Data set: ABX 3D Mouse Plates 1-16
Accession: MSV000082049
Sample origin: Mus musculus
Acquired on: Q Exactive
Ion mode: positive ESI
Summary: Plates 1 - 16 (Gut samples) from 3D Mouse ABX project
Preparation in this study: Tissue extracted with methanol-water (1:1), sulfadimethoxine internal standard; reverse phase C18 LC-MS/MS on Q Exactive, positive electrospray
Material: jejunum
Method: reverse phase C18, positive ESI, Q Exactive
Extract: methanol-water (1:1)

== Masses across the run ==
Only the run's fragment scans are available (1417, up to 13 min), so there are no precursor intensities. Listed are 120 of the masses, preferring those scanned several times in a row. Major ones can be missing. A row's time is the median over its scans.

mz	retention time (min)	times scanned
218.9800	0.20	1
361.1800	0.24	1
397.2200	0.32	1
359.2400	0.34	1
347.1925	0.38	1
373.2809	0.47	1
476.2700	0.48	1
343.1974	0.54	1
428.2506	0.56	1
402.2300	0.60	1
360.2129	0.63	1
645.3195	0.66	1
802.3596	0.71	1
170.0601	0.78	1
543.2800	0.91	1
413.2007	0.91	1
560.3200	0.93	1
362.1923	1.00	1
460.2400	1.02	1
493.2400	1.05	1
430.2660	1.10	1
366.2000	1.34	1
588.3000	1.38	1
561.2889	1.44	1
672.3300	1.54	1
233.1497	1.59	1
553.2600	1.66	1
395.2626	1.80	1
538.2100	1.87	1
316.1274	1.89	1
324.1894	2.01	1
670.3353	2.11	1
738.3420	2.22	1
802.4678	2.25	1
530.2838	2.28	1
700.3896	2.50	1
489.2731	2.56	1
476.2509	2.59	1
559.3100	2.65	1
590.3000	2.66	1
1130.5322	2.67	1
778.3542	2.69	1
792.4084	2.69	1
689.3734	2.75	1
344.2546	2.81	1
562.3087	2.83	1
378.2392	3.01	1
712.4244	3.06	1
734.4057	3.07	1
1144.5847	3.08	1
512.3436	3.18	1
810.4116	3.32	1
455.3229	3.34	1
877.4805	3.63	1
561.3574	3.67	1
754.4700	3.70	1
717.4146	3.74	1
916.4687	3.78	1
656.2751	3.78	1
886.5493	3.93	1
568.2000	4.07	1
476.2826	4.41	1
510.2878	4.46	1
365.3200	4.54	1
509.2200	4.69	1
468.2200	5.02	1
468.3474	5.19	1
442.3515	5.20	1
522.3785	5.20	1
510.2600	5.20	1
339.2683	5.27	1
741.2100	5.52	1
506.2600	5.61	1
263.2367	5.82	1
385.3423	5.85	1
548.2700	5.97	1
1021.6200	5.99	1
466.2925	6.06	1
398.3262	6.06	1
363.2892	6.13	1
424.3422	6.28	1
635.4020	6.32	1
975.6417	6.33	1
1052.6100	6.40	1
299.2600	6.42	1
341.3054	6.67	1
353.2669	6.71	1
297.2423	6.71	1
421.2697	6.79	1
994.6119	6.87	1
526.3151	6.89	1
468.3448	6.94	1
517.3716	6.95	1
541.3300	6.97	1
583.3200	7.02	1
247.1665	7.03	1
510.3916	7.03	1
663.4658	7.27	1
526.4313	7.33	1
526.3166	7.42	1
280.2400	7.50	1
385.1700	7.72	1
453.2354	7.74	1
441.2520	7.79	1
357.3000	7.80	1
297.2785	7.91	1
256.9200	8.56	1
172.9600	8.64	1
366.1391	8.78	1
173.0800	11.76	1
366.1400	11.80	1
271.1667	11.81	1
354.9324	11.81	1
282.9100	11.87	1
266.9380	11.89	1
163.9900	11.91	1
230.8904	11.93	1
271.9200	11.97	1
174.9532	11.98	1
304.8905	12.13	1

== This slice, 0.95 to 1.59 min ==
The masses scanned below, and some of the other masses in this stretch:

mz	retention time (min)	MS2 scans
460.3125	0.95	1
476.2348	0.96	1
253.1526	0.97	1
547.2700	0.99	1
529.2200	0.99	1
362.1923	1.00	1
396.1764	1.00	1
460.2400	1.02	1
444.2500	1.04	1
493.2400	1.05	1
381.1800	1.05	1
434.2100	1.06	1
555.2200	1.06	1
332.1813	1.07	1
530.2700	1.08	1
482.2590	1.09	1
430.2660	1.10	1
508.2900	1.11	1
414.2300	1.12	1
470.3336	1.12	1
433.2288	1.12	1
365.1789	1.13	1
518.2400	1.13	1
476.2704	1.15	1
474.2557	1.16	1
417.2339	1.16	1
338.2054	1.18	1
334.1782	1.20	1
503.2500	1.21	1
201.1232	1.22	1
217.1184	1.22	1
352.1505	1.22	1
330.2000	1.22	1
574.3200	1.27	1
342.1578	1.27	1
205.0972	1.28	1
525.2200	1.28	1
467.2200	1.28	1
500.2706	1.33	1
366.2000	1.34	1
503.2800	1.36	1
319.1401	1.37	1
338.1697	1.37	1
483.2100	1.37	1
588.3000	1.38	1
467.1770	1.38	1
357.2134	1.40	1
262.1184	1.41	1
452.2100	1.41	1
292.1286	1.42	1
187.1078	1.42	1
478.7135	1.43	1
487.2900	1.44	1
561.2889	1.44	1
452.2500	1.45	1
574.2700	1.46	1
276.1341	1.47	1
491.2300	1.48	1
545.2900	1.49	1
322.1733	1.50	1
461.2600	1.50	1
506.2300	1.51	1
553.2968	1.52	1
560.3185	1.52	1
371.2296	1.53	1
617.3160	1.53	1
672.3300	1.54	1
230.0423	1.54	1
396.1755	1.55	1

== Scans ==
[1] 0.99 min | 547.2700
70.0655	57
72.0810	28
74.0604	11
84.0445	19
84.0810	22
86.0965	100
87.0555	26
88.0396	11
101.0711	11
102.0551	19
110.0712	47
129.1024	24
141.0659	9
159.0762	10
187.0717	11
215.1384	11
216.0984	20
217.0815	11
Low-mass fragments fit 159.0762 C6H11N2O3+, 141.0659 C6H9N2O2+, 110.0712 C5H8N3+, 102.0551 C4H8NO2+, 101.0711 C4H9N2O+, 88.0396 C3H6NO2+, 87.0555 C3H7N2O+, 86.0965 C5H12N+, 84.0810 C5H10N+, 84.0445 C4H6NO+, 74.0604 C3H8NO+, 72.0810 C4H10N+, 70.0655 C4H8N+. Tentative formulas, best first: C26H39N6O5S+, score 0.11. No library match.

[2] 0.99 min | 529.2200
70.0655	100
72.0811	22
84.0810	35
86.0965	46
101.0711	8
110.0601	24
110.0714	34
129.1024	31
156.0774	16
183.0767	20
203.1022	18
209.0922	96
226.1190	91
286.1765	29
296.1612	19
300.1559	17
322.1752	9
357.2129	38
Low-mass fragments fit 110.0714 C5H8N3+, 110.0601 C6H8NO+, 101.0711 C4H9N2O+, 86.0965 C5H12N+, 84.0810 C5H10N+, 72.0811 C4H10N+, 70.0655 C4H8N+. No confident formula. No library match.

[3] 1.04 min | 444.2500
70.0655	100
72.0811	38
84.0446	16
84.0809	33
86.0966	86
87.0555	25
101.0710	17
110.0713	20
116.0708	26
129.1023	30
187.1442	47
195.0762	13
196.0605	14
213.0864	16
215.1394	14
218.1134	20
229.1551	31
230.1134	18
Low-mass fragments fit 116.0708 C5H10NO2+, 110.0713 C5H8N3+, 101.0710 C4H9N2O+, 87.0555 C3H7N2O+, 86.0966 C5H12N+, 84.0809 C5H10N+, 84.0446 C4H6NO+, 72.0811 C4H10N+, 70.0655 C4H8N+. Tentative formulas, best first: C24H34N3O5+, score 0.20. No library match.

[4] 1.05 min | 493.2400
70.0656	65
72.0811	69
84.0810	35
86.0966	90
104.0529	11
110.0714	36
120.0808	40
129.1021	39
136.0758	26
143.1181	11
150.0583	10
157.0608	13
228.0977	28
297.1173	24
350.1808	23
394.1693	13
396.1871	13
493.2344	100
Low-mass fragments fit 157.0608 C6H9N2O3+, 143.1181 C7H15N2O+, 136.0758 C8H10NO+, 120.0808 C8H10N+, 110.0714 C5H8N3+, 86.0966 C5H12N+, 84.0810 C5H10N+, 72.0811 C4H10N+, 70.0656 C4H8N+. No confident formula. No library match.

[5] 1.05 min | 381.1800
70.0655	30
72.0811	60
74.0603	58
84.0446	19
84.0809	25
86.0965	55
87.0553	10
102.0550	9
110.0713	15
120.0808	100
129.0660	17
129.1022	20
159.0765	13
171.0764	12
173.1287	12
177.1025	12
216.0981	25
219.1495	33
Low-mass fragments fit 173.1287 C8H17N2O2+, 171.0764 C7H11N2O3+, 159.0765 C6H11N2O3+, 129.0660 C5H9N2O2+, 120.0808 C8H10N+, 110.0713 C5H8N3+, 102.0550 C4H8NO2+, 87.0553 C3H7N2O+, 86.0965 C5H12N+, 84.0809 C5H10N+, 84.0446 C4H6NO+, 74.0603 C3H8NO+, 72.0811 C4H10N+, 70.0655 C4H8N+. Tentative formulas, best first: C14H29N4O6S+, score 0.40. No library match.

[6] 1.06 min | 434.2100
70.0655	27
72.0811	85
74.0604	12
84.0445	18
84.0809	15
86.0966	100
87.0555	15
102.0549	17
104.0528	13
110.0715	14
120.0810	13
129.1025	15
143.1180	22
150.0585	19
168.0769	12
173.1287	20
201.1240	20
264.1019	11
Tentative formulas, best first: C22H32N3O4S+, score 0.51. The first would be C22H31N3O4S as [M+H]+. If C22H32N3O4S+: fragments: 264.1019 C9H18N3O4S+, 201.1240 C9H17N2O3+, 173.1287 C8H17N2O2+, 168.0769 C7H10N3O2+, 150.0585 C5H12NO2S+, 143.1180 C7H15N2O+, 120.0810 C8H10N+, 110.0715 C5H8N3+, 104.0528 C4H10NS+, 102.0549 C4H8NO2+, 87.0555 C3H7N2O+, 86.0966 C5H12N+, 84.0809 C5H10N+, 84.0445 C4H6NO+, 74.0604 C3H8NO+, 72.0811 C4H10N+, 70.0655 C4H8N+. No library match.

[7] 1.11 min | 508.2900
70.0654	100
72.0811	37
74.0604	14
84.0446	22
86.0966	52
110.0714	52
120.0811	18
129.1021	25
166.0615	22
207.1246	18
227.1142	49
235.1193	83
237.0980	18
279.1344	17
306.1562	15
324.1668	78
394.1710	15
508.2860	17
Ion C23H43KN5O5+, likely [M+K]+ of C23H43N5O5; structure open. (p = 0.83). Likely class: Polypeptides. Another ion of the same compound would help confirm this.
Assigned peaks:
  m/z 70.0654 C4H8N+
  m/z 72.0811 C4H10N+
  m/z 74.0604 C3H8NO+
  m/z 84.0446 C4H6NO+
  m/z 86.0966 C5H12N+
  m/z 110.0714 C5H8N3+
  m/z 120.0811 C8H10N+
  m/z 166.0615 C7H8N3O2+
  m/z 207.1246 C10H15N4O+
  m/z 227.1142 C9H15N4O3+
  m/z 235.1193 C11H15N4O2+
  m/z 237.0980 C10H13N4O3+
  m/z 279.1344 C14H19N2O4+
  m/z 324.1668 C14H22N5O4+
  m/z 508.2860 C23H43KN5O5+ (precursor)

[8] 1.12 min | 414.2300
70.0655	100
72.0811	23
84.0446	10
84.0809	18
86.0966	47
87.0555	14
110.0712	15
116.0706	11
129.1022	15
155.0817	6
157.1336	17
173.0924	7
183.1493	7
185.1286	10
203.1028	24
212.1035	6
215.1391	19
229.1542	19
Low-mass fragments fit 173.0924 C7H13N2O3+, 157.1336 C8H17N2O+, 155.0817 C7H11N2O2+, 116.0706 C5H10NO2+, 110.0712 C5H8N3+, 87.0555 C3H7N2O+, 86.0966 C5H12N+, 84.0809 C5H10N+, 84.0446 C4H6NO+, 72.0811 C4H10N+, 70.0655 C4H8N+. No confident formula. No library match.

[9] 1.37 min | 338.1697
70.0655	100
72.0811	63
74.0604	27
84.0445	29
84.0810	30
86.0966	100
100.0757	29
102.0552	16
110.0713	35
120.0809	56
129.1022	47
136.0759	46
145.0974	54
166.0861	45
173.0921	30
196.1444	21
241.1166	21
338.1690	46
[M+H]+ of C16H23N3O5; a weak lead is Ala-Thr-Phe, CC(N)C(=O)NC(C(=O)NC(Cc1ccccc1)C(=O)O)C(C)O or something close to it. (p = 0.51).
Candidates for C16H23N3O5 [M+H]+, with the chance of each:
  0.11 Ala-Thr-Phe, CC(N)C(=O)NC(C(=O)NC(Cc1ccccc1)C(=O)O)C(C)O
  0.04 Thr-Ala-Phe, CC(NC(=O)C(N)C(C)O)C(=O)NC(Cc1ccccc1)C(=O)O
  0.85 other
Assigned peaks:
  m/z 70.0655 C4H8N+
  m/z 72.0811 C4H10N+
  m/z 74.0604 C3H8NO+
  m/z 84.0445 C4H6NO+
  m/z 84.0810 C5H10N+
  m/z 86.0966 C5H12N+
  m/z 100.0757 C5H10NO+
  m/z 102.0552 C4H8NO2+
  m/z 110.0713 C5H8N3+
  m/z 120.0809 C8H10N+
  m/z 136.0759 C8H10NO+
  m/z 145.0974 C6H13N2O2+ (C10H11NO3 lost)
  m/z 166.0861 C9H12NO2+ (C7H12N2O3 lost)
  m/z 173.0921 C7H13N2O3+ (C9H11NO2 lost)
  m/z 196.1444 C10H18N3O+ (C6H6O4 lost)
  m/z 338.1690 C16H24N3O5+ (precursor)

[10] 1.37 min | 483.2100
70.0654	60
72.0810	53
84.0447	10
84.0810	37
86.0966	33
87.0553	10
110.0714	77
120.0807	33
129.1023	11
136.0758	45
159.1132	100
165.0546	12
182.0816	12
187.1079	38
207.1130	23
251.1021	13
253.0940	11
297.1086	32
Ion C21H31N4O9+, likely [M+H]+ of C21H30N4O9; structure open. (p = 0.80).
Assigned peaks:
  m/z 70.0654 C4H8N+
  m/z 72.0810 C4H10N+
  m/z 84.0447 C4H6NO+
  m/z 84.0810 C5H10N+
  m/z 86.0966 C5H12N+
  m/z 87.0553 C3H7N2O+
  m/z 110.0714 C5H8N3+
  m/z 120.0807 C8H10N+
  m/z 136.0758 C8H10NO+
  m/z 159.1132 C7H15N2O2+
  m/z 165.0546 C9H9O3+
  m/z 182.0816 C9H12NO3+
  m/z 187.1079 C8H15N2O3+
  m/z 207.1130 C11H15N2O2+
  m/z 251.1021 C12H15N2O4+
  m/z 253.0940 C10H13N4O4+
  m/z 297.1086 C13H17N2O6+ (C8H14N2O3 lost)

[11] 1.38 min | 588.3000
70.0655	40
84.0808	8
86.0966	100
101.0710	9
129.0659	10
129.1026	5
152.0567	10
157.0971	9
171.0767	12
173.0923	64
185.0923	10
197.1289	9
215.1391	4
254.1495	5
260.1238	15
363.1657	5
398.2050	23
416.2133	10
Low-mass fragments fit 173.0923 C7H13N2O3+, 171.0767 C7H11N2O3+, 157.0971 C7H13N2O2+, 129.0659 C5H9N2O2+, 101.0710 C4H9N2O+, 86.0966 C5H12N+, 84.0808 C5H10N+, 70.0655 C4H8N+. No confident formula. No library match.

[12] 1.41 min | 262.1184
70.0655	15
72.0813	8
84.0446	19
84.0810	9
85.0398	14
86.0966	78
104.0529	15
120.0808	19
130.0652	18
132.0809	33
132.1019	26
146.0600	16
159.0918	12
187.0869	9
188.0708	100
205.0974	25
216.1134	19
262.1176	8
Likely Glycyl-tryptophan, NCC(=O)NC(Cc1c[nH]c2ccccc12)C(=O)O or a close isomer (C13H15N3O3, [M+H]+). (p = 0.74). Likely class: Carboxylic acids and derivatives.
Assigned peaks:
  m/z 70.0655 C4H8N+ (C9H8N2O3 lost)
  m/z 72.0813 C4H10N+ (C9H6N2O3 lost)
  m/z 84.0446 C4H6NO+ (C9H10N2O2 lost)
  m/z 84.0810 C5H10N+ (C8H6N2O3 lost)
  m/z 85.0398 C3H5N2O+ (C10H11NO2 lost)
  m/z 86.0966 C5H12N+ (C8H4N2O3 lost)
  m/z 120.0808 C8H10N+ (C5H6N2O3 lost)
  m/z 130.0652 C9H8N+ (C4H8N2O3 lost)
  m/z 132.0809 C9H10N+ (C4H6N2O3 lost)
  m/z 146.0600 C9H8NO+ (C4H8N2O2 lost)
  m/z 159.0918 C10H11N2+ (C3H5NO3 lost)
  m/z 187.0869 C11H11N2O+ (C2H5NO2 lost)
  m/z 188.0708 C11H10NO2+ (C2H6N2O lost)
  m/z 205.0974 C11H13N2O2+ (C2H3NO lost)
  m/z 216.1134 C12H14N3O+ (CH2O2 lost)
  m/z 262.1176 C13H16N3O3+ (precursor)

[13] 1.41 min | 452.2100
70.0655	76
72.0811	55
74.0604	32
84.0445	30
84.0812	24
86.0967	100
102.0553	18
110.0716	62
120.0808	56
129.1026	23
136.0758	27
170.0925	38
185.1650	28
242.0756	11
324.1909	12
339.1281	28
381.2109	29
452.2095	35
Ion C18H31N5NaO7+, likely [M+Na]+ of C18H31N5O7; structure open. Another ion of the same compound would help confirm this. (p = 0.73).
Assigned peaks:
  m/z 70.0655 C4H8N+
  m/z 72.0811 C4H10N+
  m/z 74.0604 C3H8NO+
  m/z 84.0445 C4H6NO+
  m/z 84.0812 C5H10N+
  m/z 86.0967 C5H12N+
  m/z 102.0553 C4H8NO2+
  m/z 110.0716 C5H8N3+
  m/z 120.0808 C8H10N+
  m/z 136.0758 C8H10NO+
  m/z 170.0925 C7H12N3O2+
  m/z 185.1650 C10H21N2O+
  m/z 242.0756 C7H13N3NaO5+
  m/z 339.1281 C12H20N4NaO6+ (C6H11NO lost)
  m/z 381.2109 C16H30N4NaO5+ (C2HNO2 lost)
  m/z 452.2095 C18H31N5NaO7+ (precursor)

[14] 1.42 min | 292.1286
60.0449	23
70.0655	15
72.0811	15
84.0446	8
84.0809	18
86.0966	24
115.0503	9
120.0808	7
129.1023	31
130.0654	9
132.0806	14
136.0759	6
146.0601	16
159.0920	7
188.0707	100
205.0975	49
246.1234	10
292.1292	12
Likely NC(CO)C(=O)NC(Cc1c[nH]c2ccccc12)C(=O)O or a close isomer (C14H17N3O4, [M+H]+). (p = 0.73). Likely class: Carboxylic acids and derivatives.
Assigned peaks:
  m/z 60.0449 C2H6NO+
  m/z 70.0655 C4H8N+
  m/z 72.0811 C4H10N+
  m/z 84.0446 C4H6NO+
  m/z 84.0809 C5H10N+
  m/z 86.0966 C5H12N+
  m/z 115.0503 C4H7N2O2+ (C10H11NO2 lost)
  m/z 120.0808 C8H10N+ (C6H8N2O4 lost)
  m/z 130.0654 C9H8N+ (C5H10N2O4 lost)
  m/z 132.0806 C9H10N+ (C5H8N2O4 lost)
  m/z 136.0759 C8H10NO+ (C6H8N2O3 lost)
  m/z 146.0601 C9H8NO+ (C5H10N2O3 lost)
  m/z 159.0920 C10H11N2+ (C4H7NO4 lost)
  m/z 188.0707 C11H10NO2+ (C3H8N2O2 lost)
  m/z 205.0975 C11H13N2O2+ (C3H5NO2 lost)
  m/z 246.1234 C13H16N3O2+ (CH2O2 lost)
  m/z 292.1292 C14H18N3O4+ (precursor)

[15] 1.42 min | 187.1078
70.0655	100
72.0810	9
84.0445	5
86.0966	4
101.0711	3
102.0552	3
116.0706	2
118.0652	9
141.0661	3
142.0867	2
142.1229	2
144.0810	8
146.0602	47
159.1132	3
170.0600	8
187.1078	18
[M+H]+ of C8H14N2O3; a weak lead is H-pro-ala-oh, CC(NC(=O)C1CCCN1)C(=O)O or something close to it. (p = 0.62). Likely class: Carboxylic acids and derivatives.
Assigned peaks:
  m/z 70.0655 C4H8N+ (C4H7NO3 lost)
  m/z 72.0810 C4H10N+ (C4H5NO3 lost)
  m/z 84.0445 C4H6NO+ (C4H9NO2 lost)
  m/z 187.1078 C8H15N2O3+ (precursor)

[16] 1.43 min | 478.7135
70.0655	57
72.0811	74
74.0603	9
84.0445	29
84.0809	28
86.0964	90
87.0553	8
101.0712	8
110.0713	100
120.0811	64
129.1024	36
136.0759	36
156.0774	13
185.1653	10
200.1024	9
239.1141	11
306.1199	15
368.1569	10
Low-mass fragments fit 136.0759 C8H10NO+, 120.0811 C8H10N+, 110.0713 C5H8N3+, 101.0712 C4H9N2O+, 87.0553 C3H7N2O+, 86.0964 C5H12N+, 84.0809 C5H10N+, 84.0445 C4H6NO+, 74.0603 C3H8NO+, 72.0811 C4H10N+, 70.0655 C4H8N+. No confident formula. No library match.

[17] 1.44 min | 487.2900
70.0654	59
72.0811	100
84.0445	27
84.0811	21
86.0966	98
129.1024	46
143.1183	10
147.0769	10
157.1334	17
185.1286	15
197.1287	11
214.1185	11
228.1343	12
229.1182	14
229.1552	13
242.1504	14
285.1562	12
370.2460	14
Low-mass fragments fit 157.1334 C8H17N2O+, 147.0769 C5H11N2O3+, 143.1183 C7H15N2O+, 86.0966 C5H12N+, 84.0811 C5H10N+, 84.0445 C4H6NO+, 72.0811 C4H10N+, 70.0654 C4H8N+. No confident formula. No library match.

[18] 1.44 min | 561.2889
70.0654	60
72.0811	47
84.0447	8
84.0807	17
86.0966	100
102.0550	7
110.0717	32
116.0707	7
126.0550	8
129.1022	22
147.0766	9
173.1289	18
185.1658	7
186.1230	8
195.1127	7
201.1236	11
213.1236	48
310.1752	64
Low-mass fragments fit 173.1289 C8H17N2O2+, 147.0766 C5H11N2O3+, 126.0550 C6H8NO2+, 116.0707 C5H10NO2+, 102.0550 C4H8NO2+, 86.0966 C5H12N+, 84.0807 C5H10N+, 84.0447 C4H6NO+, 72.0811 C4H10N+, 70.0654 C4H8N+. No confident formula. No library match.

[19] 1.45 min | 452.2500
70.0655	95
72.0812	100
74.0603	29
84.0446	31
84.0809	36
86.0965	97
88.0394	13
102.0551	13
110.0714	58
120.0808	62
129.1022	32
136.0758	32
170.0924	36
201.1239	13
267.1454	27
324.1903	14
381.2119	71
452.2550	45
Low-mass fragments fit 170.0924 C7H12N3O2+, 136.0758 C8H10NO+, 120.0808 C8H10N+, 110.0714 C5H8N3+, 102.0551 C4H8NO2+, 88.0394 C3H6NO2+, 86.0965 C5H12N+, 84.0809 C5H10N+, 84.0446 C4H6NO+, 74.0603 C3H8NO+, 72.0812 C4H10N+, 70.0655 C4H8N+. Tentative formulas, best first: C21H34N5O6+, score 0.32. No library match.

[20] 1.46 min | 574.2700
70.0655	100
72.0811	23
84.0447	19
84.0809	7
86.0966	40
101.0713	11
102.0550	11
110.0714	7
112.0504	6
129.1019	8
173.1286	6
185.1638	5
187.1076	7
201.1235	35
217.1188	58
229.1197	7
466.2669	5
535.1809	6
Ion C24H40N5O11+, likely [M+H]+ of C24H39N5O11; structure open. (p = 0.82). Likely class: Polypeptides.
Assigned peaks:
  m/z 70.0655 C4H8N+
  m/z 72.0811 C4H10N+
  m/z 84.0447 C4H6NO+
  m/z 84.0809 C5H10N+
  m/z 86.0966 C5H12N+
  m/z 101.0713 C4H9N2O+
  m/z 102.0550 C4H8NO2+
  m/z 110.0714 C5H8N3+
  m/z 112.0504 C4H6N3O+
  m/z 173.1286 C8H17N2O2+
  m/z 187.1076 C8H15N2O3+
  m/z 201.1235 C9H17N2O3+
  m/z 217.1188 C9H17N2O4+

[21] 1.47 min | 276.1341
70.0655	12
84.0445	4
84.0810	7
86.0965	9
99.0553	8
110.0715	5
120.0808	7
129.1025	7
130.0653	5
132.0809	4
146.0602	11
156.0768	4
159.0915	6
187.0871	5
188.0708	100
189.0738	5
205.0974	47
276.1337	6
Likely Alanyl-tryptophan, CC(N)C(=O)NC(Cc1c[nH]c2ccccc12)C(=O)O or a close isomer (C14H17N3O3, [M+H]+). (p = 0.72). Likely class: Carboxylic acids and derivatives.
Assigned peaks:
  m/z 70.0655 C4H8N+
  m/z 84.0445 C4H6NO+ (C10H12N2O2 lost)
  m/z 84.0810 C5H10N+ (C9H8N2O3 lost)
  m/z 86.0965 C5H12N+ (C9H6N2O3 lost)
  m/z 99.0553 C4H7N2O+ (C10H11NO2 lost)
  m/z 110.0715 C5H8N3+ (C9H10O3 lost)
  m/z 120.0808 C8H10N+ (C6H8N2O3 lost)
  m/z 130.0653 C9H8N+ (C5H10N2O3 lost)
  m/z 132.0809 C9H10N+ (C5H8N2O3 lost)
  m/z 146.0602 C9H8NO+ (C5H10N2O2 lost)
  m/z 156.0768 C6H10N3O2+ (C8H8O lost)
  m/z 159.0915 C10H11N2+ (C4H7NO3 lost)
  m/z 187.0871 C11H11N2O+ (C3H7NO2 lost)
  m/z 188.0708 C11H10NO2+ (C3H8N2O lost)
  m/z 205.0974 C11H13N2O2+ (C3H5NO lost)
  m/z 276.1337 C14H18N3O3+ (precursor)

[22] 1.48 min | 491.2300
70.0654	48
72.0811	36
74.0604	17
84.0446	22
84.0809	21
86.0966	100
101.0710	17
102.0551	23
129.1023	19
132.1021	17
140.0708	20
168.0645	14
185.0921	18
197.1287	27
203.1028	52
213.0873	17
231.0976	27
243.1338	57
Low-mass fragments fit 140.0708 C7H10NO2+, 132.1021 C6H14NO2+, 102.0551 C4H8NO2+, 101.0710 C4H9N2O+, 86.0966 C5H12N+, 84.0809 C5H10N+, 84.0446 C4H6NO+, 74.0604 C3H8NO+, 72.0811 C4H10N+, 70.0654 C4H8N+. No confident formula. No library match.

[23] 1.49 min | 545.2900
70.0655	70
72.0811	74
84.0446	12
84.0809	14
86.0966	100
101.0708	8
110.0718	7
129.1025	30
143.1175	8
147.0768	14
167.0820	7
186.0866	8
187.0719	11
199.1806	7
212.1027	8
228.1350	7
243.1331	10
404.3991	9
Low-mass fragments fit 167.0820 C8H11N2O2+, 147.0768 C5H11N2O3+, 101.0708 C4H9N2O+, 86.0966 C5H12N+, 84.0809 C5H10N+, 84.0446 C4H6NO+, 72.0811 C4H10N+, 70.0655 C4H8N+. No confident formula. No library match.

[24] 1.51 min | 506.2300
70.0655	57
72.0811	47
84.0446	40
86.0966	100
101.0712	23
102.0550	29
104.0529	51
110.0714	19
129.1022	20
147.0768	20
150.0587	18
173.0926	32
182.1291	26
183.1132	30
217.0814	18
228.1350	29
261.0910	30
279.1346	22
Low-mass fragments fit 173.0926 C7H13N2O3+, 147.0768 C5H11N2O3+, 110.0714 C5H8N3+, 102.0550 C4H8NO2+, 101.0712 C4H9N2O+, 86.0966 C5H12N+, 84.0446 C4H6NO+, 72.0811 C4H10N+, 70.0655 C4H8N+. No confident formula. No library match.

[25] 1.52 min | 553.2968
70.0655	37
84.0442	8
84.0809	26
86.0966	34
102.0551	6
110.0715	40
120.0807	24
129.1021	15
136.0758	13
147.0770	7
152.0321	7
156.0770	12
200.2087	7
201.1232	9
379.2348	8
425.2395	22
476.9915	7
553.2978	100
Ion C23H42N6NaO8+, likely [M+Na]+ of C23H42N6O8; structure open. (p = 0.87). Likely class: Carboxylic acids and derivatives. A better scan would help confirm this.
Assigned peaks:
  m/z 70.0655 C4H8N+
  m/z 84.0442 C4H6NO+
  m/z 84.0809 C5H10N+
  m/z 86.0966 C5H12N+
  m/z 102.0551 C4H8NO2+
  m/z 110.0715 C5H8N3+
  m/z 120.0807 C8H10N+
  m/z 136.0758 C8H10NO+
  m/z 147.0770 C5H11N2O3+
  m/z 152.0321 C5H7NNaO3+
  m/z 156.0770 C6H10N3O2+
  m/z 201.1232 C9H17N2O3+
  m/z 425.2395 C20H33N4O6+ (C3H9N2NaO2 lost)
  m/z 553.2978 C23H42N6NaO8+ (precursor)

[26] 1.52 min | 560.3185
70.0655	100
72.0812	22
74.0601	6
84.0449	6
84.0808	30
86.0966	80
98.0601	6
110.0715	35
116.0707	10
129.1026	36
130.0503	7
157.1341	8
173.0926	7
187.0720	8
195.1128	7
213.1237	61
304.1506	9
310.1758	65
Ion C27H42N7O6+, likely [M+H]+ of C27H41N7O6; structure open. (p = 0.79).
Assigned peaks:
  m/z 70.0655 C4H8N+
  m/z 72.0812 C4H10N+
  m/z 74.0601 C3H8NO+
  m/z 84.0449 C4H6NO+
  m/z 84.0808 C5H10N+
  m/z 86.0966 C5H12N+
  m/z 98.0601 C5H8NO+
  m/z 110.0715 C5H8N3+
  m/z 116.0707 C5H10NO2+
  m/z 130.0503 C5H8NO3+
  m/z 157.1341 C8H17N2O+
  m/z 173.0926 C7H13N2O3+
  m/z 195.1128 C10H15N2O2+
  m/z 213.1237 C10H17N2O3+
  m/z 310.1758 C15H24N3O4+

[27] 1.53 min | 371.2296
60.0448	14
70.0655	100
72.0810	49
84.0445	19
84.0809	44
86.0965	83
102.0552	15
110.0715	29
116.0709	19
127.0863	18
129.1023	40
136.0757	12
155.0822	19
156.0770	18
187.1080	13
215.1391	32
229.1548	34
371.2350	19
Ion C17H31N4O5+, likely [M+H]+ of C17H30N4O5; structure open. A better scan would help confirm this. (p = 0.77).
Assigned peaks:
  m/z 60.0448 C2H6NO+
  m/z 70.0655 C4H8N+
  m/z 72.0810 C4H10N+
  m/z 84.0445 C4H6NO+
  m/z 84.0809 C5H10N+
  m/z 86.0965 C5H12N+
  m/z 102.0552 C4H8NO2+
  m/z 110.0715 C5H8N3+
  m/z 116.0709 C5H10NO2+
  m/z 127.0863 C6H11N2O+
  m/z 136.0757 C8H10NO+
  m/z 155.0822 C7H11N2O2+
  m/z 156.0770 C6H10N3O2+
  m/z 187.1080 C8H15N2O3+ (C9H16N2O2 lost)
  m/z 215.1391 C10H19N2O3+ (C7H12N2O2 lost)
  m/z 229.1548 C11H21N2O3+ (C6H10N2O2 lost)

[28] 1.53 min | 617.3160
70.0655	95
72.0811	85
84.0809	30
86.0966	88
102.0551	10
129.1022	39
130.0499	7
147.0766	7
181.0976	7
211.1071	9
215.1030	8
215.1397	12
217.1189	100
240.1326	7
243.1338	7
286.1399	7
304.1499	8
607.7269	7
Ion formula probably C26H45N6O11+. (p = 0.59).
Assigned peaks:
  m/z 70.0655 C4H8N+
  m/z 72.0811 C4H10N+
  m/z 84.0809 C5H10N+
  m/z 86.0966 C5H12N+
  m/z 102.0551 C4H8NO2+
  m/z 130.0499 C5H8NO3+
  m/z 147.0766 C5H11N2O3+
  m/z 181.0976 C9H13N2O2+
  m/z 211.1071 C10H15N2O3+
  m/z 215.1030 C9H15N2O4+
  m/z 215.1397 C10H19N2O3+
  m/z 243.1338 C11H19N2O4+
  m/z 286.1399 C12H20N3O5+
  m/z 304.1499 C12H22N3O6+

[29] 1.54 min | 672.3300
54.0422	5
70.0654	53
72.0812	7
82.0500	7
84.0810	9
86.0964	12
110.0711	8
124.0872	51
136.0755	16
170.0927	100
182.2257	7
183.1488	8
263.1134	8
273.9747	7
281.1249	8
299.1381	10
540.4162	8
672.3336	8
Low-mass fragments fit 170.0927 C7H12N3O2+, 136.0755 C8H10NO+, 124.0872 C6H10N3+, 110.0711 C5H8N3+, 86.0964 C5H12N+, 84.0810 C5H10N+, 72.0812 C4H10N+, 70.0654 C4H8N+. No confident formula. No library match.

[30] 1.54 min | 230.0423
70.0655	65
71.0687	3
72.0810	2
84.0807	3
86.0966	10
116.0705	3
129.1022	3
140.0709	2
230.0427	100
Reads as iron adduct ion (FeC9H18OS+). A better scan would help confirm this. (p = 0.72)

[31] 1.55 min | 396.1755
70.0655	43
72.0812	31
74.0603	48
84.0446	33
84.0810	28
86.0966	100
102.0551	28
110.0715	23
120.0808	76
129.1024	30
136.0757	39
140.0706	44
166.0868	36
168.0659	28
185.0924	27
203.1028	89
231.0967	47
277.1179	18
[M+H]+ of C18H25N3O7; a weak lead is Thr-Glu-Phe, CC(O)C(N)C(=O)NC(CCC(=O)O)C(=O)NC(Cc1ccccc1)C(=O)O or something close to it. (p = 0.53).
Assigned peaks:
  m/z 70.0655 C4H8N+
  m/z 72.0812 C4H10N+
  m/z 74.0603 C3H8NO+
  m/z 84.0446 C4H6NO+
  m/z 84.0810 C5H10N+
  m/z 86.0966 C5H12N+
  m/z 102.0551 C4H8NO2+
  m/z 110.0715 C5H8N3+
  m/z 120.0808 C8H10N+
  m/z 136.0757 C8H10NO+
  m/z 140.0706 C7H10NO2+
  m/z 166.0868 C9H12NO2+
  m/z 168.0659 C8H10NO3+
  m/z 185.0924 C8H13N2O3+
  m/z 203.1028 C8H15N2O4+ (C10H11NO3 lost)
  m/z 277.1179 C14H17N2O4+ (C4H9NO3 lost)

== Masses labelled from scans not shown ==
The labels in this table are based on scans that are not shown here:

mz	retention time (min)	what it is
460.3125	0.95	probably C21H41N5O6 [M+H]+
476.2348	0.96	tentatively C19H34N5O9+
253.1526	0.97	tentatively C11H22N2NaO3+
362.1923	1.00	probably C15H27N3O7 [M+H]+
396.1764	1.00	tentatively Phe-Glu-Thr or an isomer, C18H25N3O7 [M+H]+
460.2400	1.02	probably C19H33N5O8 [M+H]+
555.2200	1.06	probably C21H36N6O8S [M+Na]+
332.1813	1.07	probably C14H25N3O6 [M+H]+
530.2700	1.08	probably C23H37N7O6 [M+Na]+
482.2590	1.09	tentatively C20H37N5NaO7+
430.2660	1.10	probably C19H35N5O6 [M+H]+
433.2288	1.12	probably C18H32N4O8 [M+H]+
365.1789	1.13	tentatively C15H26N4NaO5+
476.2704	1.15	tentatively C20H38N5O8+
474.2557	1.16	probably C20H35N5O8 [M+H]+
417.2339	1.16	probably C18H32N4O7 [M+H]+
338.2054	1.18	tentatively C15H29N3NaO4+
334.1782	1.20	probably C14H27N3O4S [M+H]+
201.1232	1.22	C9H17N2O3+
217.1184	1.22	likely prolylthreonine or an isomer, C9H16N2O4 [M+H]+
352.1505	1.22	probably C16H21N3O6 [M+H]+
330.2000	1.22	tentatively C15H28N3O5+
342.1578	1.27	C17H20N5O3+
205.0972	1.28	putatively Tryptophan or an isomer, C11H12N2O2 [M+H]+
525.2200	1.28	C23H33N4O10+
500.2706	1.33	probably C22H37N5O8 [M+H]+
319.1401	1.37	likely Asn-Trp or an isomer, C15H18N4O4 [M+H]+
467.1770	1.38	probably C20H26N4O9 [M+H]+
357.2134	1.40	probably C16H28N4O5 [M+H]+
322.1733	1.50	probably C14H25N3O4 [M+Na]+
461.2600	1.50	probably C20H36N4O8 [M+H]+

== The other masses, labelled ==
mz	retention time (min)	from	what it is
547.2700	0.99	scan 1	unknown
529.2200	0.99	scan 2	unknown
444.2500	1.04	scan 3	unknown
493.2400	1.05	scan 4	unknown
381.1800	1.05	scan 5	unknown
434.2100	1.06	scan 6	unknown
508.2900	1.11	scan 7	probably C23H43N5O5 [M+K]+
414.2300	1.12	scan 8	unknown
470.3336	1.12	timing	probably [M+H]+ of the molecule that gives 508.2900 (C23H43N5O5)
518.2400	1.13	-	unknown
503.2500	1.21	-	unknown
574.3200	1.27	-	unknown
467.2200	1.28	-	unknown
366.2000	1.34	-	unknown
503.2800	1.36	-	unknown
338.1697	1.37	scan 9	tentatively Ala-Thr-Phe or an isomer, C16H23N3O5 [M+H]+
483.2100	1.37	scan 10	probably C21H30N4O9 [M+H]+
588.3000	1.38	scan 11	unknown
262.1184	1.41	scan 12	likely Glycyl-tryptophan or an isomer, C13H15N3O3 [M+H]+
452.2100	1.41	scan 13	probably C18H31N5O7 [M+Na]+
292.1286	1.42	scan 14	likely NC(CO)C(=O)NC(Cc1c[nH]c2ccccc12)C(=O)O or an isomer, C14H17N3O4 [M+H]+
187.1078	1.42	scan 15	tentatively H-pro-ala-oh or an isomer, C8H14N2O3 [M+H]+
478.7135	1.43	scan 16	unknown
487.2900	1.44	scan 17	unknown
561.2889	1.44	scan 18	unknown
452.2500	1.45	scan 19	unknown
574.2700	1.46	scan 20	probably C24H39N5O11 [M+H]+
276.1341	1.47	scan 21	likely Alanyl-tryptophan or an isomer, C14H17N3O3 [M+H]+
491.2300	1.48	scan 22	unknown
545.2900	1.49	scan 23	unknown
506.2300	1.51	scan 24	unknown
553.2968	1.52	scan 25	probably C23H42N6O8 [M+Na]+
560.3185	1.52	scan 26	probably C27H41N7O6 [M+H]+
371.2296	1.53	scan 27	probably C17H30N4O5 [M+H]+
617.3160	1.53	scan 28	tentatively C26H45N6O11+
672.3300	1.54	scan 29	unknown
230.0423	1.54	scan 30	probably an iron adduct ion
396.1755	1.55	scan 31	tentatively Thr-Glu-Phe or an isomer, C18H25N3O7 [M+H]+

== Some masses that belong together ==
- At 1.11 min, 2 masses probably come from one molecule, C23H43N5O5: 508.2900 [M+K]+ and 470.3336 [M+H]+.